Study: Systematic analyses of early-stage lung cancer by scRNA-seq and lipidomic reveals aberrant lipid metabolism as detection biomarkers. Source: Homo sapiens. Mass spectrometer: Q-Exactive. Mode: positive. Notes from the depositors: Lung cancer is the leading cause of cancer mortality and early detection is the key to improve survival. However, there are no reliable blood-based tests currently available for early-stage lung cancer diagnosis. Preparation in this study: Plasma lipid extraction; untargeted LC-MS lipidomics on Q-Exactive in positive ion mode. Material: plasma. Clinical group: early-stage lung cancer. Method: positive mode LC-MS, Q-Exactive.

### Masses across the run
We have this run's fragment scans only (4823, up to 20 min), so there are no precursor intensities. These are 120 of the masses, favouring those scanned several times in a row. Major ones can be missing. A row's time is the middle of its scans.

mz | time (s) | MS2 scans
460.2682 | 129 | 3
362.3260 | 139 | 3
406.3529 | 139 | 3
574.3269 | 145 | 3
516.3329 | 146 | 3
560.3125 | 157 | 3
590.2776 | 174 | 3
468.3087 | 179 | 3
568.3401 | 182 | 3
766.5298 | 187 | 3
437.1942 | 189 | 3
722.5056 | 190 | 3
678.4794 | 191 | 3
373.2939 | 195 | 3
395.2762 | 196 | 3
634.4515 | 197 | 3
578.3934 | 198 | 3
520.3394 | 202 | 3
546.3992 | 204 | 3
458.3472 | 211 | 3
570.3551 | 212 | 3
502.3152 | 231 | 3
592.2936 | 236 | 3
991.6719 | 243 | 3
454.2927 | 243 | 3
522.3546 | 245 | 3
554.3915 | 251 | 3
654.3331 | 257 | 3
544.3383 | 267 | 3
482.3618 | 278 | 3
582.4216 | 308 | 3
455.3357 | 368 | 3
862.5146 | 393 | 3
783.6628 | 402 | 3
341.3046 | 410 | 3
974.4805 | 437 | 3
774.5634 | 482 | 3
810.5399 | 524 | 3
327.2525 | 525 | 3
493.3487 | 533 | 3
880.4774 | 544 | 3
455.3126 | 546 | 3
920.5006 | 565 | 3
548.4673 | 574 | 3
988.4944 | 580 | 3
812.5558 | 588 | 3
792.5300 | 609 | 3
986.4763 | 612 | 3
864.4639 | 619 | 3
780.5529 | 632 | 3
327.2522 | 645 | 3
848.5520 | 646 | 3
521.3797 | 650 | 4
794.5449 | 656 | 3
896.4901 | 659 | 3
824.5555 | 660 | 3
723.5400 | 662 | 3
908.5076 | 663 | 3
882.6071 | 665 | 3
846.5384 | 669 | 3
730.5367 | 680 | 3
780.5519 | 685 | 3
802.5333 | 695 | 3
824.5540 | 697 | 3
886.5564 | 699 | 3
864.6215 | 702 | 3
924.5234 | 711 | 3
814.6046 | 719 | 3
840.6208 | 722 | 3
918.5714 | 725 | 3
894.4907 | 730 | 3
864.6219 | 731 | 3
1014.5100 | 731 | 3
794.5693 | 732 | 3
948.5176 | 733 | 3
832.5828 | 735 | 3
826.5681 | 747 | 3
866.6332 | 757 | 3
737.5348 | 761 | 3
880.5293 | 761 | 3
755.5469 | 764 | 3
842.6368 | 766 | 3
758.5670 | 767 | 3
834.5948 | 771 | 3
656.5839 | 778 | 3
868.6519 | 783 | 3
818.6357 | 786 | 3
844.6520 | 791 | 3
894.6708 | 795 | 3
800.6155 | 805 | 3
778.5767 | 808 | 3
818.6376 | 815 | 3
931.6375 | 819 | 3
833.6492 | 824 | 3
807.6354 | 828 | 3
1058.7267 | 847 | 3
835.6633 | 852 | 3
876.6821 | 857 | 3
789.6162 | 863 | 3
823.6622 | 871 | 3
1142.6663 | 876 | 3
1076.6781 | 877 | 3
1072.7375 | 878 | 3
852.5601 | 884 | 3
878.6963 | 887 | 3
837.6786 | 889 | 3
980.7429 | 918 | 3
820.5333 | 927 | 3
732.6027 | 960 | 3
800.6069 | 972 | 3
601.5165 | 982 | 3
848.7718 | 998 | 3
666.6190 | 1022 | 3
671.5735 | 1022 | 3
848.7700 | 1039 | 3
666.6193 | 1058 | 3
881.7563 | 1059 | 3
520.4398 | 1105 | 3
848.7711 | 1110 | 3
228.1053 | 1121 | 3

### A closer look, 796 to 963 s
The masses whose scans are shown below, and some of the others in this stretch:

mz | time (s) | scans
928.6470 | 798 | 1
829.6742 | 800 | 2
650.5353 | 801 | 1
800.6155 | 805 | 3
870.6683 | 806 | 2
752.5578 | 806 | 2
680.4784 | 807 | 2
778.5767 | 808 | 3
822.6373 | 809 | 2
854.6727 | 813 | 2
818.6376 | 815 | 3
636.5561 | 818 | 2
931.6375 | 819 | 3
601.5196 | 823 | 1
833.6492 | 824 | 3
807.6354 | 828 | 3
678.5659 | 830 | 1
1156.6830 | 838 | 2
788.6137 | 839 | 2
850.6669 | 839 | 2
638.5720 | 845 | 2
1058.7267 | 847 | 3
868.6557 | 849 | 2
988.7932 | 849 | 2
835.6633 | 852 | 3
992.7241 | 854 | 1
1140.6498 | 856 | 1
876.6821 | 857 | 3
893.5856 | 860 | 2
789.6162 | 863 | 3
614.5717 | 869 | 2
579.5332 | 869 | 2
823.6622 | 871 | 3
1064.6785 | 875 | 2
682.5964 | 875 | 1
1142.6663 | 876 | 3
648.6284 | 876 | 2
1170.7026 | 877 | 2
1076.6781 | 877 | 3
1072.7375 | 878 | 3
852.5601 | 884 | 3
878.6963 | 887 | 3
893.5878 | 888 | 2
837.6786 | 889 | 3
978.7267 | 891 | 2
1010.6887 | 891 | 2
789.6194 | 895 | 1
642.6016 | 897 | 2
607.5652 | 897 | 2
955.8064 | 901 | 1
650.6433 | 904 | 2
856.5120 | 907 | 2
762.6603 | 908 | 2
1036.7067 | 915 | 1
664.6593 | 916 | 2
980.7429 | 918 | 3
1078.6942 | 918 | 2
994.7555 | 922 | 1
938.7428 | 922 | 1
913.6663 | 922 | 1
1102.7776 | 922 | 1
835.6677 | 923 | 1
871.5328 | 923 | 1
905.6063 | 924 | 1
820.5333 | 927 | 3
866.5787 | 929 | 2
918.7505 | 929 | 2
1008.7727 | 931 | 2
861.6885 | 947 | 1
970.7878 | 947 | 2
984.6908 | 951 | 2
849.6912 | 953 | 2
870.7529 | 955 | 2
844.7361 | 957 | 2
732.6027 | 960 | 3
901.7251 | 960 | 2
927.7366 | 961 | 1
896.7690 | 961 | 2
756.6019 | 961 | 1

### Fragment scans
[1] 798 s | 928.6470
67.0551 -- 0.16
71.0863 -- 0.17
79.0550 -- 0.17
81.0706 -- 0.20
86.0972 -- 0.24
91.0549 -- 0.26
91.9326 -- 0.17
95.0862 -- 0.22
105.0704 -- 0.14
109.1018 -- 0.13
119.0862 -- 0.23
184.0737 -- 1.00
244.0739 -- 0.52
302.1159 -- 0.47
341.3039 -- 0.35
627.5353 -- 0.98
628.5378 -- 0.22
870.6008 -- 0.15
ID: By mass alone: 119.0862 C9H11+, 109.1018 C8H13+, 105.0704 C8H9+, 95.0862 C7H11+, 91.0549 C7H7+, 86.0972 C5H12N+, 81.0706 C6H9+, 79.0550 C6H7+, 71.0863 C5H11+, 67.0551 C5H7+. Commonly read as 91.0549 (benzyl or tropylium), though other structures fit. Formula: undetermined. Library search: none.

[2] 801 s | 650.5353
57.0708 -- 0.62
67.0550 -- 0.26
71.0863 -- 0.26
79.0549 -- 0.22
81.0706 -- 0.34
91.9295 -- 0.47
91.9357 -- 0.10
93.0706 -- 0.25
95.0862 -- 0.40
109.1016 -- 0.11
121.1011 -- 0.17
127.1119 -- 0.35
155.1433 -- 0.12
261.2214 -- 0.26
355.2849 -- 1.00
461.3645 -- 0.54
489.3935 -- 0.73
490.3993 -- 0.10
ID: Lipid: TG 36:3 (C39H68O6, [M+NH4]+). Sum composition; the individual chains are not resolved.
Peak formulas, by exact mass:
m/z 57.0708 C4H9+
m/z 67.0550 C5H7+
m/z 71.0863 C5H11+
m/z 79.0549 C6H7+
m/z 81.0706 C6H9+
m/z 93.0706 C7H9+
m/z 95.0862 C7H11+
m/z 109.1016 C8H13+
m/z 121.1011 C9H13+
m/z 127.1119 C8H15O+
m/z 155.1433 C10H19O+
m/z 261.2214 C18H29O+
m/z 355.2849 C21H39O4+
m/z 461.3645 C29H49O4+
m/z 489.3935 C31H53O4+

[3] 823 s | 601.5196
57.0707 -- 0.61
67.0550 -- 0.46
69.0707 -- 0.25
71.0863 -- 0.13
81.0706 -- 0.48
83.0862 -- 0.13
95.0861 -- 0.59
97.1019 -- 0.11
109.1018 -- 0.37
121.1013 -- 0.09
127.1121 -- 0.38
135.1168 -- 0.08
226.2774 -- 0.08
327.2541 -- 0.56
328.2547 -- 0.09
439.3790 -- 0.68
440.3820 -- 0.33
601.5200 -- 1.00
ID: Ion formula probably C39H69O4+.
Peak formulas, by exact mass:
m/z 57.0707 C4H9+
m/z 67.0550 C5H7+
m/z 69.0707 C5H9+
m/z 71.0863 C5H11+
m/z 81.0706 C6H9+
m/z 83.0862 C6H11+
m/z 95.0861 C7H11+
m/z 97.1019 C7H13+
m/z 109.1018 C8H13+
m/z 121.1013 C9H13+
m/z 127.1121 C8H15O+
m/z 135.1168 C10H15+
m/z 327.2541 C19H35O4+
m/z 439.3790 C27H51O4+
m/z 601.5200 precursor

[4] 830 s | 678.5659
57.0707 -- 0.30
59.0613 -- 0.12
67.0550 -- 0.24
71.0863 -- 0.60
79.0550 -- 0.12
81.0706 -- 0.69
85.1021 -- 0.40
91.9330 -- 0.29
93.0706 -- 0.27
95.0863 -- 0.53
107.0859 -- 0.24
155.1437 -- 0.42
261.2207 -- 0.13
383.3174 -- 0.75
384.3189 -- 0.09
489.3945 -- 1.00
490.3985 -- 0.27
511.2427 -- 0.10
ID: Level 3: TG 38:3 | C41H72O6 | [M+NH4]+.
Peak formulas, by exact mass:
m/z 57.0707 C4H9+
m/z 67.0550 C5H7+
m/z 71.0863 C5H11+
m/z 79.0550 C6H7+
m/z 81.0706 C6H9+
m/z 85.1021 C6H13+
m/z 93.0706 C7H9+
m/z 95.0863 C7H11+
m/z 107.0859 C8H11+
m/z 155.1437 C10H19O+
m/z 261.2207 C18H29O+
m/z 383.3174 C23H43O4+
m/z 489.3945 C31H53O4+

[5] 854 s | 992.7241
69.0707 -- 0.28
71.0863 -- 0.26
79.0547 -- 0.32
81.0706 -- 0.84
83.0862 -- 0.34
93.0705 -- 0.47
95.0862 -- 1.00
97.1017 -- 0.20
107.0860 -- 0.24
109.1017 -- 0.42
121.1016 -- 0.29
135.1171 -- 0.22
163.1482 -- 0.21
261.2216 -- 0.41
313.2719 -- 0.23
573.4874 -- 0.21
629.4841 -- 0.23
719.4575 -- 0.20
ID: By mass alone: 109.1017 C8H13+, 107.0860 C8H11+, 97.1017 C7H13+, 95.0862 C7H11+, 93.0705 C7H9+, 83.0862 C6H11+, 81.0706 C6H9+, 79.0547 C6H7+, 71.0863 C5H11+, 69.0707 C5H9+. Formula: undetermined. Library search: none.

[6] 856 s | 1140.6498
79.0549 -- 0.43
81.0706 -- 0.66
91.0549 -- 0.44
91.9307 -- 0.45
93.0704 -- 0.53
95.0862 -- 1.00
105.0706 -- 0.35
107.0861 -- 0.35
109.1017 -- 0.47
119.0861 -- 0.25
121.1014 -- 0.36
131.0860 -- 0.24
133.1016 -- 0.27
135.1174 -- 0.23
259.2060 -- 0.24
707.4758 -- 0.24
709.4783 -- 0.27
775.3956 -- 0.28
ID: By mass alone: 135.1174 C10H15+, 119.0861 C9H11+, 109.1017 C8H13+, 107.0861 C8H11+, 105.0706 C8H9+, 95.0862 C7H11+, 93.0704 C7H9+, 91.0549 C7H7+, 81.0706 C6H9+, 79.0549 C6H7+. Commonly read as 91.0549 (benzyl or tropylium), though other structures fit. Formula: undetermined. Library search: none.

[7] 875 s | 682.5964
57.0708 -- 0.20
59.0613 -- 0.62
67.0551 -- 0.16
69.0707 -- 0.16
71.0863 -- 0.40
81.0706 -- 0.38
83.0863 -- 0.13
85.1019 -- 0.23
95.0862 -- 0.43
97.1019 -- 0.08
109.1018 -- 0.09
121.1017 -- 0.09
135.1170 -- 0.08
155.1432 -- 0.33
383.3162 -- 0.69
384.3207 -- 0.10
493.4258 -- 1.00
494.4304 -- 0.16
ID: Level 3: TG 38:1 | C41H76O6 | [M+NH4]+.
Peak formulas, by exact mass:
m/z 57.0708 C4H9+
m/z 67.0551 C5H7+
m/z 69.0707 C5H9+
m/z 71.0863 C5H11+
m/z 81.0706 C6H9+
m/z 83.0863 C6H11+
m/z 85.1019 C6H13+
m/z 95.0862 C7H11+
m/z 97.1019 C7H13+
m/z 109.1018 C8H13+
m/z 121.1017 C9H13+
m/z 135.1170 C10H15+
m/z 155.1432 C10H19O+
m/z 383.3162 C23H43O4+
m/z 493.4258 C31H57O4+

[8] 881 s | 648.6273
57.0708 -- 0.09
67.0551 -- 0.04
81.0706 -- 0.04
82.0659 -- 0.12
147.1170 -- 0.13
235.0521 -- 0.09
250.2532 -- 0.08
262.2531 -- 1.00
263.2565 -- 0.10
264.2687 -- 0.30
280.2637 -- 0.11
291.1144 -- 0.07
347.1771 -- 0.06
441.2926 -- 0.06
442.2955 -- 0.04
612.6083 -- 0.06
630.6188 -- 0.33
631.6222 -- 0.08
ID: Level 3: Cer 42:2;O2 | C42H81NO3 | [M+H]+. Only the total of carbons and double bonds is known.
Peak formulas, by exact mass:
m/z 57.0708 C4H9+
m/z 81.0706 C6H9+
m/z 82.0659 C5H8N+
m/z 147.1170 C11H15+
m/z 250.2532 C17H32N+
m/z 262.2531 C18H32N+
m/z 264.2687 C18H34N+
m/z 280.2637 C18H34NO+
m/z 612.6083 C42H78NO+
m/z 630.6188 C42H80NO2+

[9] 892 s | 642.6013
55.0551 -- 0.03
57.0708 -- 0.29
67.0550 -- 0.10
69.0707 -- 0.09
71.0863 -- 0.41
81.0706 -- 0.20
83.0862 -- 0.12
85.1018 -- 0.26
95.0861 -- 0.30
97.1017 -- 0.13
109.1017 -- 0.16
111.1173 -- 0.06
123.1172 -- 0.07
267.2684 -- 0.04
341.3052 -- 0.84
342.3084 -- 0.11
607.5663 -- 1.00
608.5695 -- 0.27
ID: Composition C39H80NO5+; not identified further. Class: Glycerolipids.
Peak formulas, by exact mass:
m/z 57.0708 C4H9+
m/z 67.0550 C5H7+
m/z 69.0707 C5H9+
m/z 71.0863 C5H11+
m/z 81.0706 C6H9+
m/z 83.0862 C6H11+
m/z 85.1018 C6H13+
m/z 95.0861 C7H11+
m/z 97.1017 C7H13+
m/z 109.1017 C8H13+
m/z 111.1173 C8H15+
m/z 123.1172 C9H15+
m/z 341.3052 C21H41O3+
m/z 607.5663 C39H75O4+

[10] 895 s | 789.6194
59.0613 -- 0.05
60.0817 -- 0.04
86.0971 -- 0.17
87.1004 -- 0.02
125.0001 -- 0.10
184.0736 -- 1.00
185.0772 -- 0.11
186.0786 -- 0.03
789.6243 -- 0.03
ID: By mass alone: 86.0971 C5H12N+, 59.0613 C2H7N2+. Formula: undetermined. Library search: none.

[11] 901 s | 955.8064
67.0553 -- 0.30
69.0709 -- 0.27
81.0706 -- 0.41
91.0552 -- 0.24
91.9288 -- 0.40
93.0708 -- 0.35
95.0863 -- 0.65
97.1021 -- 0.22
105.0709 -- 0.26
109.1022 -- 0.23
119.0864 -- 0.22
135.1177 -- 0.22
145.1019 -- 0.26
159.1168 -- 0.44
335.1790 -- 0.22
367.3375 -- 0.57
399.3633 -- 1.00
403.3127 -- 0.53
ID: Composition C59H107N2O7+; not identified further. This ion alone may not settle the call.
Peak formulas, by exact mass:
m/z 67.0553 C5H7+
m/z 69.0709 C5H9+
m/z 81.0706 C6H9+
m/z 91.0552 C7H7+
m/z 93.0708 C7H9+
m/z 95.0863 C7H11+
m/z 97.1021 C7H13+
m/z 105.0709 C8H9+
m/z 109.1022 C8H13+
m/z 119.0864 C9H11+
m/z 135.1177 C10H15+
m/z 145.1019 C11H13+
m/z 159.1168 C12H15+
m/z 367.3375 C27H43+
m/z 403.3127 C28H39N2+

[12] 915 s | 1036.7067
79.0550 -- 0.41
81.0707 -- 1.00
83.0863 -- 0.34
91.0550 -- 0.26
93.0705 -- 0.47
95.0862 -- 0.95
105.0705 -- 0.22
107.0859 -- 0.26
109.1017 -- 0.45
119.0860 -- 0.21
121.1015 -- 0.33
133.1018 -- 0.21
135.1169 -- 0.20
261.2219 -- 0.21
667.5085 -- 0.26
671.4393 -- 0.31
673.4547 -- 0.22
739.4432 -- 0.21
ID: By mass alone: 133.1018 C10H13+, 119.0860 C9H11+, 109.1017 C8H13+, 107.0859 C8H11+, 105.0705 C8H9+, 95.0862 C7H11+, 93.0705 C7H9+, 91.0550 C7H7+, 83.0863 C6H11+, 81.0707 C6H9+, 79.0550 C6H7+. Commonly read as 91.0550 (benzyl or tropylium), though other structures fit. Formula: undetermined. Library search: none.

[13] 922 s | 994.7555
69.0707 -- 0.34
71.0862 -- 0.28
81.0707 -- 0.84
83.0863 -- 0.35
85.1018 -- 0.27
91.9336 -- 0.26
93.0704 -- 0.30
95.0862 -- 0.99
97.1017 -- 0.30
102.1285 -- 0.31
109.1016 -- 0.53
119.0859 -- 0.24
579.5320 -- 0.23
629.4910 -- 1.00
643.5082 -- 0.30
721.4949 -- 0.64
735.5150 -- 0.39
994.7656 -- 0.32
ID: By mass alone: 109.1016 C8H13+, 102.1285 C6H16N+, 97.1017 C7H13+, 95.0862 C7H11+, 93.0704 C7H9+, 85.1018 C6H13+, 83.0863 C6H11+, 81.0707 C6H9+, 71.0862 C5H11+, 69.0707 C5H9+. Formula: undetermined. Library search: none.

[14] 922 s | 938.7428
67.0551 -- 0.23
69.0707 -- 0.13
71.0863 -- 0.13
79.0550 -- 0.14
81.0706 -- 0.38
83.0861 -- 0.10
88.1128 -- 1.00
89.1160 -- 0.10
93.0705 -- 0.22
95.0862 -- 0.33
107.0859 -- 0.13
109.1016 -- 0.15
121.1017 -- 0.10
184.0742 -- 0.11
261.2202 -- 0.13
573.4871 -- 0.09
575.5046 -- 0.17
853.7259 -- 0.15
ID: Ion formula probably C58H100NO8+. This ion alone may not settle the call.
Peak formulas, by exact mass:
m/z 67.0551 C5H7+
m/z 69.0707 C5H9+
m/z 71.0863 C5H11+
m/z 79.0550 C6H7+
m/z 81.0706 C6H9+
m/z 83.0861 C6H11+
m/z 88.1128 C5H14N+
m/z 93.0705 C7H9+
m/z 95.0862 C7H11+
m/z 107.0859 C8H11+
m/z 109.1016 C8H13+
m/z 121.1017 C9H13+
m/z 261.2202 C18H29O+
m/z 573.4871 C37H65O4+
m/z 575.5046 C37H67O4+
m/z 853.7259 C55H97O6+

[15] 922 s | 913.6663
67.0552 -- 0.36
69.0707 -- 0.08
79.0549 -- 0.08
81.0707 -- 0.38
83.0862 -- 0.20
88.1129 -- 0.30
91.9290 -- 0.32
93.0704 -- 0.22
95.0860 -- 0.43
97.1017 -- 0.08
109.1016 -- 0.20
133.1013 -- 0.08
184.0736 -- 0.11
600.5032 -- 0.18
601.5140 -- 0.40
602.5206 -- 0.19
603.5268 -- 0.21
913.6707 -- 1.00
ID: Ion formula probably C57H94KO6+.
Peak formulas, by exact mass:
m/z 67.0552 C5H7+
m/z 69.0707 C5H9+
m/z 79.0549 C6H7+
m/z 81.0707 C6H9+
m/z 83.0862 C6H11+
m/z 93.0704 C7H9+
m/z 95.0860 C7H11+
m/z 97.1017 C7H13+
m/z 109.1016 C8H13+
m/z 133.1013 C10H13+
m/z 601.5140 C41H70K+
m/z 603.5268 C41H72K+
m/z 913.6707 precursor

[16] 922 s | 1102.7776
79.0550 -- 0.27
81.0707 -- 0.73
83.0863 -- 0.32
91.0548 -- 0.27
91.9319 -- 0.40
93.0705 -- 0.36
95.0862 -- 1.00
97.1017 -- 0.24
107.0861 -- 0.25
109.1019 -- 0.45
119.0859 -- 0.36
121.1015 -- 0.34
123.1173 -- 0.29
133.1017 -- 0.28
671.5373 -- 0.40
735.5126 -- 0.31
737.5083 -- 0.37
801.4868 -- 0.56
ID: By mass alone: 123.1173 C9H15+, 109.1019 C8H13+, 107.0861 C8H11+, 97.1017 C7H13+, 95.0862 C7H11+, 93.0705 C7H9+, 91.0548 C7H7+, 83.0863 C6H11+, 81.0707 C6H9+, 79.0550 C6H7+. Commonly read as 91.0548 (benzyl or tropylium), though other structures fit. Formula: undetermined. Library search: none.

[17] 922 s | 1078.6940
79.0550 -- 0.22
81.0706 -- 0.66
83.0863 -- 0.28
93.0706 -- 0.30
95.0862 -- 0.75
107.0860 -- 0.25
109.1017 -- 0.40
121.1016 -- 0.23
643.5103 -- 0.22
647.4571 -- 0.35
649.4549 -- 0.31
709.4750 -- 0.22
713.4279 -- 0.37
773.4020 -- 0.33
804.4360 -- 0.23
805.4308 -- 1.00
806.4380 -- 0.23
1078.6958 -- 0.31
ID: By mass alone: 109.1017 C8H13+, 107.0860 C8H11+, 95.0862 C7H11+, 93.0706 C7H9+, 83.0863 C6H11+, 81.0706 C6H9+, 79.0550 C6H7+. Formula: undetermined. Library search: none.

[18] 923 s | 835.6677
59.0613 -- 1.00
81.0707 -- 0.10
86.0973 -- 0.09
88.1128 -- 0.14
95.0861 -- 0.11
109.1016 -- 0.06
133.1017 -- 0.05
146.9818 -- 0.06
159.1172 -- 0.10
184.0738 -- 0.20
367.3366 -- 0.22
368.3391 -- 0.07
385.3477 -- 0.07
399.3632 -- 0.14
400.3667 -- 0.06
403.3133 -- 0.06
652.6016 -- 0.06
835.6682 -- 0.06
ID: Probably SM 42:2;O2, C47H93N2O6P, as [M+Na]+. This ion alone may not settle the call.
Peak formulas, by exact mass:
m/z 59.0613 C2H7N2+
m/z 81.0707 C6H9+
m/z 86.0973 C5H12N+
m/z 88.1128 C5H14N+
m/z 95.0861 C7H11+
m/z 109.1016 C8H13+
m/z 133.1017 C10H13+
m/z 159.1172 C12H15+
m/z 835.6682 precursor

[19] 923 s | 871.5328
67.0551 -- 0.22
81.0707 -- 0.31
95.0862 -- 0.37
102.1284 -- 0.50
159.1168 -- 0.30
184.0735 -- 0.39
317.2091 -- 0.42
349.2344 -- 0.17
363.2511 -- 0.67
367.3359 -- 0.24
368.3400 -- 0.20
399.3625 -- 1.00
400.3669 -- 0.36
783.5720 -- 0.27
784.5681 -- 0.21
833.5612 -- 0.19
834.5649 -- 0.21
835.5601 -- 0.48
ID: Losses from the precursor: HCl to 835.5601. By mass alone: 102.1284 C6H16N+, 95.0862 C7H11+, 81.0707 C6H9+, 67.0551 C5H7+. Formula: undetermined. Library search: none.

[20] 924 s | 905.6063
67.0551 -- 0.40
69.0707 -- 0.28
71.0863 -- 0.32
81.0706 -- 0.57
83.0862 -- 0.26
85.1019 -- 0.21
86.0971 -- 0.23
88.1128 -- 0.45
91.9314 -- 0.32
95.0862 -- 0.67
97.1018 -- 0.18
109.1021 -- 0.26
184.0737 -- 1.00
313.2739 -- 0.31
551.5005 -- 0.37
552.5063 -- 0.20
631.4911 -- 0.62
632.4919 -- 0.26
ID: By mass alone: 109.1021 C8H13+, 97.1018 C7H13+, 95.0862 C7H11+, 88.1128 C5H14N+, 86.0971 C5H12N+, 85.1019 C6H13+, 83.0862 C6H11+, 81.0706 C6H9+, 71.0863 C5H11+, 69.0707 C5H9+, 67.0551 C5H7+. Formula: undetermined. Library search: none.

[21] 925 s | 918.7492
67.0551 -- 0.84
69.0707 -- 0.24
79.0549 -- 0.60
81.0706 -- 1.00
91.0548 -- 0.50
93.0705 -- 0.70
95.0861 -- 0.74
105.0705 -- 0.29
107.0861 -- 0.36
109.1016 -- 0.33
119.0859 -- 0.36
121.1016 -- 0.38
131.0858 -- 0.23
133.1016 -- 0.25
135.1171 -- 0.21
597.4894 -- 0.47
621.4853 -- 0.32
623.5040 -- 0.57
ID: Composition C59H100NO6+; not identified further. Class: Glycerolipids.
Peak formulas, by exact mass:
m/z 67.0551 C5H7+
m/z 69.0707 C5H9+
m/z 79.0549 C6H7+
m/z 81.0706 C6H9+
m/z 91.0548 C7H7+
m/z 93.0705 C7H9+
m/z 95.0861 C7H11+
m/z 105.0705 C8H9+
m/z 107.0861 C8H11+
m/z 109.1016 C8H13+
m/z 119.0859 C9H11+
m/z 121.1016 C9H13+
m/z 131.0858 C10H11+
m/z 133.1016 C10H13+
m/z 135.1171 C10H15+
m/z 597.4894 C39H65O4+
m/z 621.4853 C41H65O4+
m/z 623.5040 C41H67O4+

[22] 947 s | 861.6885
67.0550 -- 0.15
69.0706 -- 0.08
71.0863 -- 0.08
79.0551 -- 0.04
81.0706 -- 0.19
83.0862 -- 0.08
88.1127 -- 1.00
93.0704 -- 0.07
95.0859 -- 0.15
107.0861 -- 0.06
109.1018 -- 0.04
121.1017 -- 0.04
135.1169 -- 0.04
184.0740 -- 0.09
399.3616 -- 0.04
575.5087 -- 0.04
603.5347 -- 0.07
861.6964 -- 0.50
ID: Ion formula probably C54H94NaO6+. This ion alone may not settle the call. Much of the strong signal is not assigned to this ion.

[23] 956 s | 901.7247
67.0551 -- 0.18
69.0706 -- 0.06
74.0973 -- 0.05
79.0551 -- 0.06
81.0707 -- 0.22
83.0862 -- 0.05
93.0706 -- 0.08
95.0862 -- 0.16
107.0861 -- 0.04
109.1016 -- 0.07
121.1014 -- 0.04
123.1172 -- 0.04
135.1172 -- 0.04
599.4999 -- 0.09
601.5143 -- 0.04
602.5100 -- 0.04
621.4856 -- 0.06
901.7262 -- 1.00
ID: Ion formula probably C57H98NaO6+.
Peak formulas, by exact mass:
m/z 67.0551 C5H7+
m/z 69.0706 C5H9+
m/z 79.0551 C6H7+
m/z 81.0707 C6H9+
m/z 83.0862 C6H11+
m/z 93.0706 C7H9+
m/z 95.0862 C7H11+
m/z 107.0861 C8H11+
m/z 109.1016 C8H13+
m/z 121.1014 C9H13+
m/z 123.1172 C9H15+
m/z 135.1172 C10H15+
m/z 599.4999 C37H68NaO4+
m/z 601.5143 C37H70NaO4+
m/z 901.7262 precursor

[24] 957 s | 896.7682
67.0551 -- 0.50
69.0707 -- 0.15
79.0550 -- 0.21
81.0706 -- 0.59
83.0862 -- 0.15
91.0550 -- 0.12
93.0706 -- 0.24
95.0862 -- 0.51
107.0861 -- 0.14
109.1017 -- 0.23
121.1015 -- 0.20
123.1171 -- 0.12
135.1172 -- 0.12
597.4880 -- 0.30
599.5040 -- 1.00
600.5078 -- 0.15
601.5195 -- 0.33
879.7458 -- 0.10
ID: triacylglycerol; TG 54:6; C57H98O6; [M+NH4]+. Sum composition; the individual chains are not resolved.
Peak formulas, by exact mass:
m/z 67.0551 C5H7+
m/z 69.0707 C5H9+
m/z 79.0550 C6H7+
m/z 81.0706 C6H9+
m/z 83.0862 C6H11+
m/z 91.0550 C7H7+
m/z 93.0706 C7H9+
m/z 95.0862 C7H11+
m/z 107.0861 C8H11+
m/z 109.1017 C8H13+
m/z 121.1015 C9H13+
m/z 123.1171 C9H15+
m/z 135.1172 C10H15+
m/z 597.4880 C39H65O4+
m/z 599.5040 C39H67O4+
m/z 601.5195 C39H69O4+
m/z 879.7458 C57H99O6+

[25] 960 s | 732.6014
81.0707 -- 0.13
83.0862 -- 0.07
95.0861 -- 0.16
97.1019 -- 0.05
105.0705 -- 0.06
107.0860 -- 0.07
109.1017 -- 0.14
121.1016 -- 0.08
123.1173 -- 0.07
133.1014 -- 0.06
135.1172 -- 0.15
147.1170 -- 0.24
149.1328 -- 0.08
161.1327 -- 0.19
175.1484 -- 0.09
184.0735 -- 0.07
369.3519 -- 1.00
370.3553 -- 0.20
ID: By mass alone: 109.1017 C8H13+, 107.0860 C8H11+, 105.0705 C8H9+, 97.1019 C7H13+, 95.0861 C7H11+, 83.0862 C6H11+, 81.0707 C6H9+. Formula candidates: C41H82NO9+ 0.33. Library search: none.

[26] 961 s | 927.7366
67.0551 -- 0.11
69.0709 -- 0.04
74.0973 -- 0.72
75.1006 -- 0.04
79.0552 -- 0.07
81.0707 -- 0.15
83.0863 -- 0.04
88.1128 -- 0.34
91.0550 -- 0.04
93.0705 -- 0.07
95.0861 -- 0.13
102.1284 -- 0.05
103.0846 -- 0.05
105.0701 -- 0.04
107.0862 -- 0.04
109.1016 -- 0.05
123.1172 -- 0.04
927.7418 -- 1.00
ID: Ion formula probably C59H100NaO6+.

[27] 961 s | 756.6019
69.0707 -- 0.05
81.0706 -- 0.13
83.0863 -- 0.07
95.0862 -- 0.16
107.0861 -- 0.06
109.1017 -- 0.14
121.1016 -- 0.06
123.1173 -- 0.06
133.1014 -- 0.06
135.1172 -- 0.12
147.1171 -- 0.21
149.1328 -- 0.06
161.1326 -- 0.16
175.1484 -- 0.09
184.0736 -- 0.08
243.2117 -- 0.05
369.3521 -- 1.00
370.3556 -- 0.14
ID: By mass alone: 123.1173 C9H15+, 109.1017 C8H13+, 107.0861 C8H11+, 95.0862 C7H11+, 83.0863 C6H11+, 81.0706 C6H9+, 69.0707 C5H9+. Formula candidates: C43H82NO9+ 0.20. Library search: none.

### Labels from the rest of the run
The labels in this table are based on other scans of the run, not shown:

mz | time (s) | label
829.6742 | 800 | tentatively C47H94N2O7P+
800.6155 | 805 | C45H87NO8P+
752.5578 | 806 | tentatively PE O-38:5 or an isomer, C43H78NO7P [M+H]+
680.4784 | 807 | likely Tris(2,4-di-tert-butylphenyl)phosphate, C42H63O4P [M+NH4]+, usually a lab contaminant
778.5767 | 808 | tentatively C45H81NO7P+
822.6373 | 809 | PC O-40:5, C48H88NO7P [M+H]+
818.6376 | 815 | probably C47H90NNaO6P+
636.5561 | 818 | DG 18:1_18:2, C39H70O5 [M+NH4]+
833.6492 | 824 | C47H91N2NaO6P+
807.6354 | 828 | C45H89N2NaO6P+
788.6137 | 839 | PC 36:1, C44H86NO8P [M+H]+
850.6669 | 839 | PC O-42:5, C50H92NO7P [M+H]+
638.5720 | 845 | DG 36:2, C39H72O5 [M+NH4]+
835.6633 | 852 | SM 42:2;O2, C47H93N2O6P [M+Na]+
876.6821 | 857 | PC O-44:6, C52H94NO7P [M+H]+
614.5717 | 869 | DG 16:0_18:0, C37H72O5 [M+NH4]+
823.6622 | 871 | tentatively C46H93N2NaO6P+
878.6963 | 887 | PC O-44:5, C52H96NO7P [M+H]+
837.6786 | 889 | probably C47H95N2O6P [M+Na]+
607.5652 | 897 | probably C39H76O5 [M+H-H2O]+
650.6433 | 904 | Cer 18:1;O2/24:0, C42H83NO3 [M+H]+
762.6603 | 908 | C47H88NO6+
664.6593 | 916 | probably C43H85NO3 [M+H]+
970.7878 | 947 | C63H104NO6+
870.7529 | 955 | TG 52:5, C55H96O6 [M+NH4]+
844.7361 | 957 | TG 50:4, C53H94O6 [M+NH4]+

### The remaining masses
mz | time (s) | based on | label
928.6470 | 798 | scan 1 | unlabelled
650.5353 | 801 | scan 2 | TG 36:3, C39H68O6 [M+NH4]+
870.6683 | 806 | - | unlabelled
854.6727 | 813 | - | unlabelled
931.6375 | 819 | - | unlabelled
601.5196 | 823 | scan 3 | tentatively C39H69O4+
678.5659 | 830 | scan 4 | TG 38:3, C41H72O6 [M+NH4]+
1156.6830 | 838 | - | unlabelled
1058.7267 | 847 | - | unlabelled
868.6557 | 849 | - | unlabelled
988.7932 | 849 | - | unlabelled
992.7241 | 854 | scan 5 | unlabelled
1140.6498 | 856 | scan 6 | unlabelled
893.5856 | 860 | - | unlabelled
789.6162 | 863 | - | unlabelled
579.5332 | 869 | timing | probably [M+H-H2O]+ of the molecule that gives 614.5717 (DG 16:0_18:0)
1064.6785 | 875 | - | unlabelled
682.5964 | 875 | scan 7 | TG 38:1, C41H76O6 [M+NH4]+
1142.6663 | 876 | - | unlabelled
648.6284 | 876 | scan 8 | Cer 42:2;O2, C42H81NO3 [M+H]+
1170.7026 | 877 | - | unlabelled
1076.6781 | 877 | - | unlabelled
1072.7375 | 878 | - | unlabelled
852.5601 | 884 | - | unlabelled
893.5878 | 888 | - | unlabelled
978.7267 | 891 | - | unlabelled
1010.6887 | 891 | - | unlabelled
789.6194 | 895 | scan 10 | unlabelled
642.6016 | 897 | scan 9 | C39H80NO5+
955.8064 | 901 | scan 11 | probably C59H107N2O7+
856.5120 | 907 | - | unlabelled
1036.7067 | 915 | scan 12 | unlabelled
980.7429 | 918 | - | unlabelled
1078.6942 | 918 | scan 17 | unlabelled
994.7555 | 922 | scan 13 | unlabelled
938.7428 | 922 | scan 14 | tentatively C58H100NO8+
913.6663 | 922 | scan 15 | tentatively C57H94KO6+
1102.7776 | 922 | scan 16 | unlabelled
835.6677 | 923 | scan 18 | likely SM 42:2;O2, C47H93N2O6P [M+Na]+
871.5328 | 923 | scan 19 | unlabelled
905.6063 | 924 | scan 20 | unlabelled
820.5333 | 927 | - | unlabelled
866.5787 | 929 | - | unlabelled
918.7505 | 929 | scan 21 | C59H100NO6+
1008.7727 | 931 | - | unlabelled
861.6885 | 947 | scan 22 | tentatively C54H94NaO6+ (the spectrum may be mixed)
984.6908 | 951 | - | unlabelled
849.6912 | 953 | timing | probably [M+Na]+ of the molecule that gives 844.7361 (TG 50:4)
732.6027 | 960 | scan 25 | unlabelled
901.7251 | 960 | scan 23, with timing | probably [M+Na]+ of the molecule that gives 896.7690 (TG 54:6)
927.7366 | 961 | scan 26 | tentatively C59H100NaO6+
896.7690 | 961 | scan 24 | TG 54:6, C57H98O6 [M+NH4]+
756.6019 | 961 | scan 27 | unlabelled

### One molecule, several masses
- At 869 s, 2 masses probably come from one molecule, DG 16:0_18:0 (C37H72O5): 614.5717 [M+NH4]+ and 579.5332 [M+H-H2O]+.
- At 957 s, 2 masses probably come from one molecule, TG 50:4 (C53H94O6): 844.7361 [M+NH4]+ and 849.6912 [M+Na]+.
- At 961 s, 2 masses probably come from one molecule, TG 54:6 (C57H98O6): 896.7690 [M+NH4]+ and 901.7251 [M+Na]+.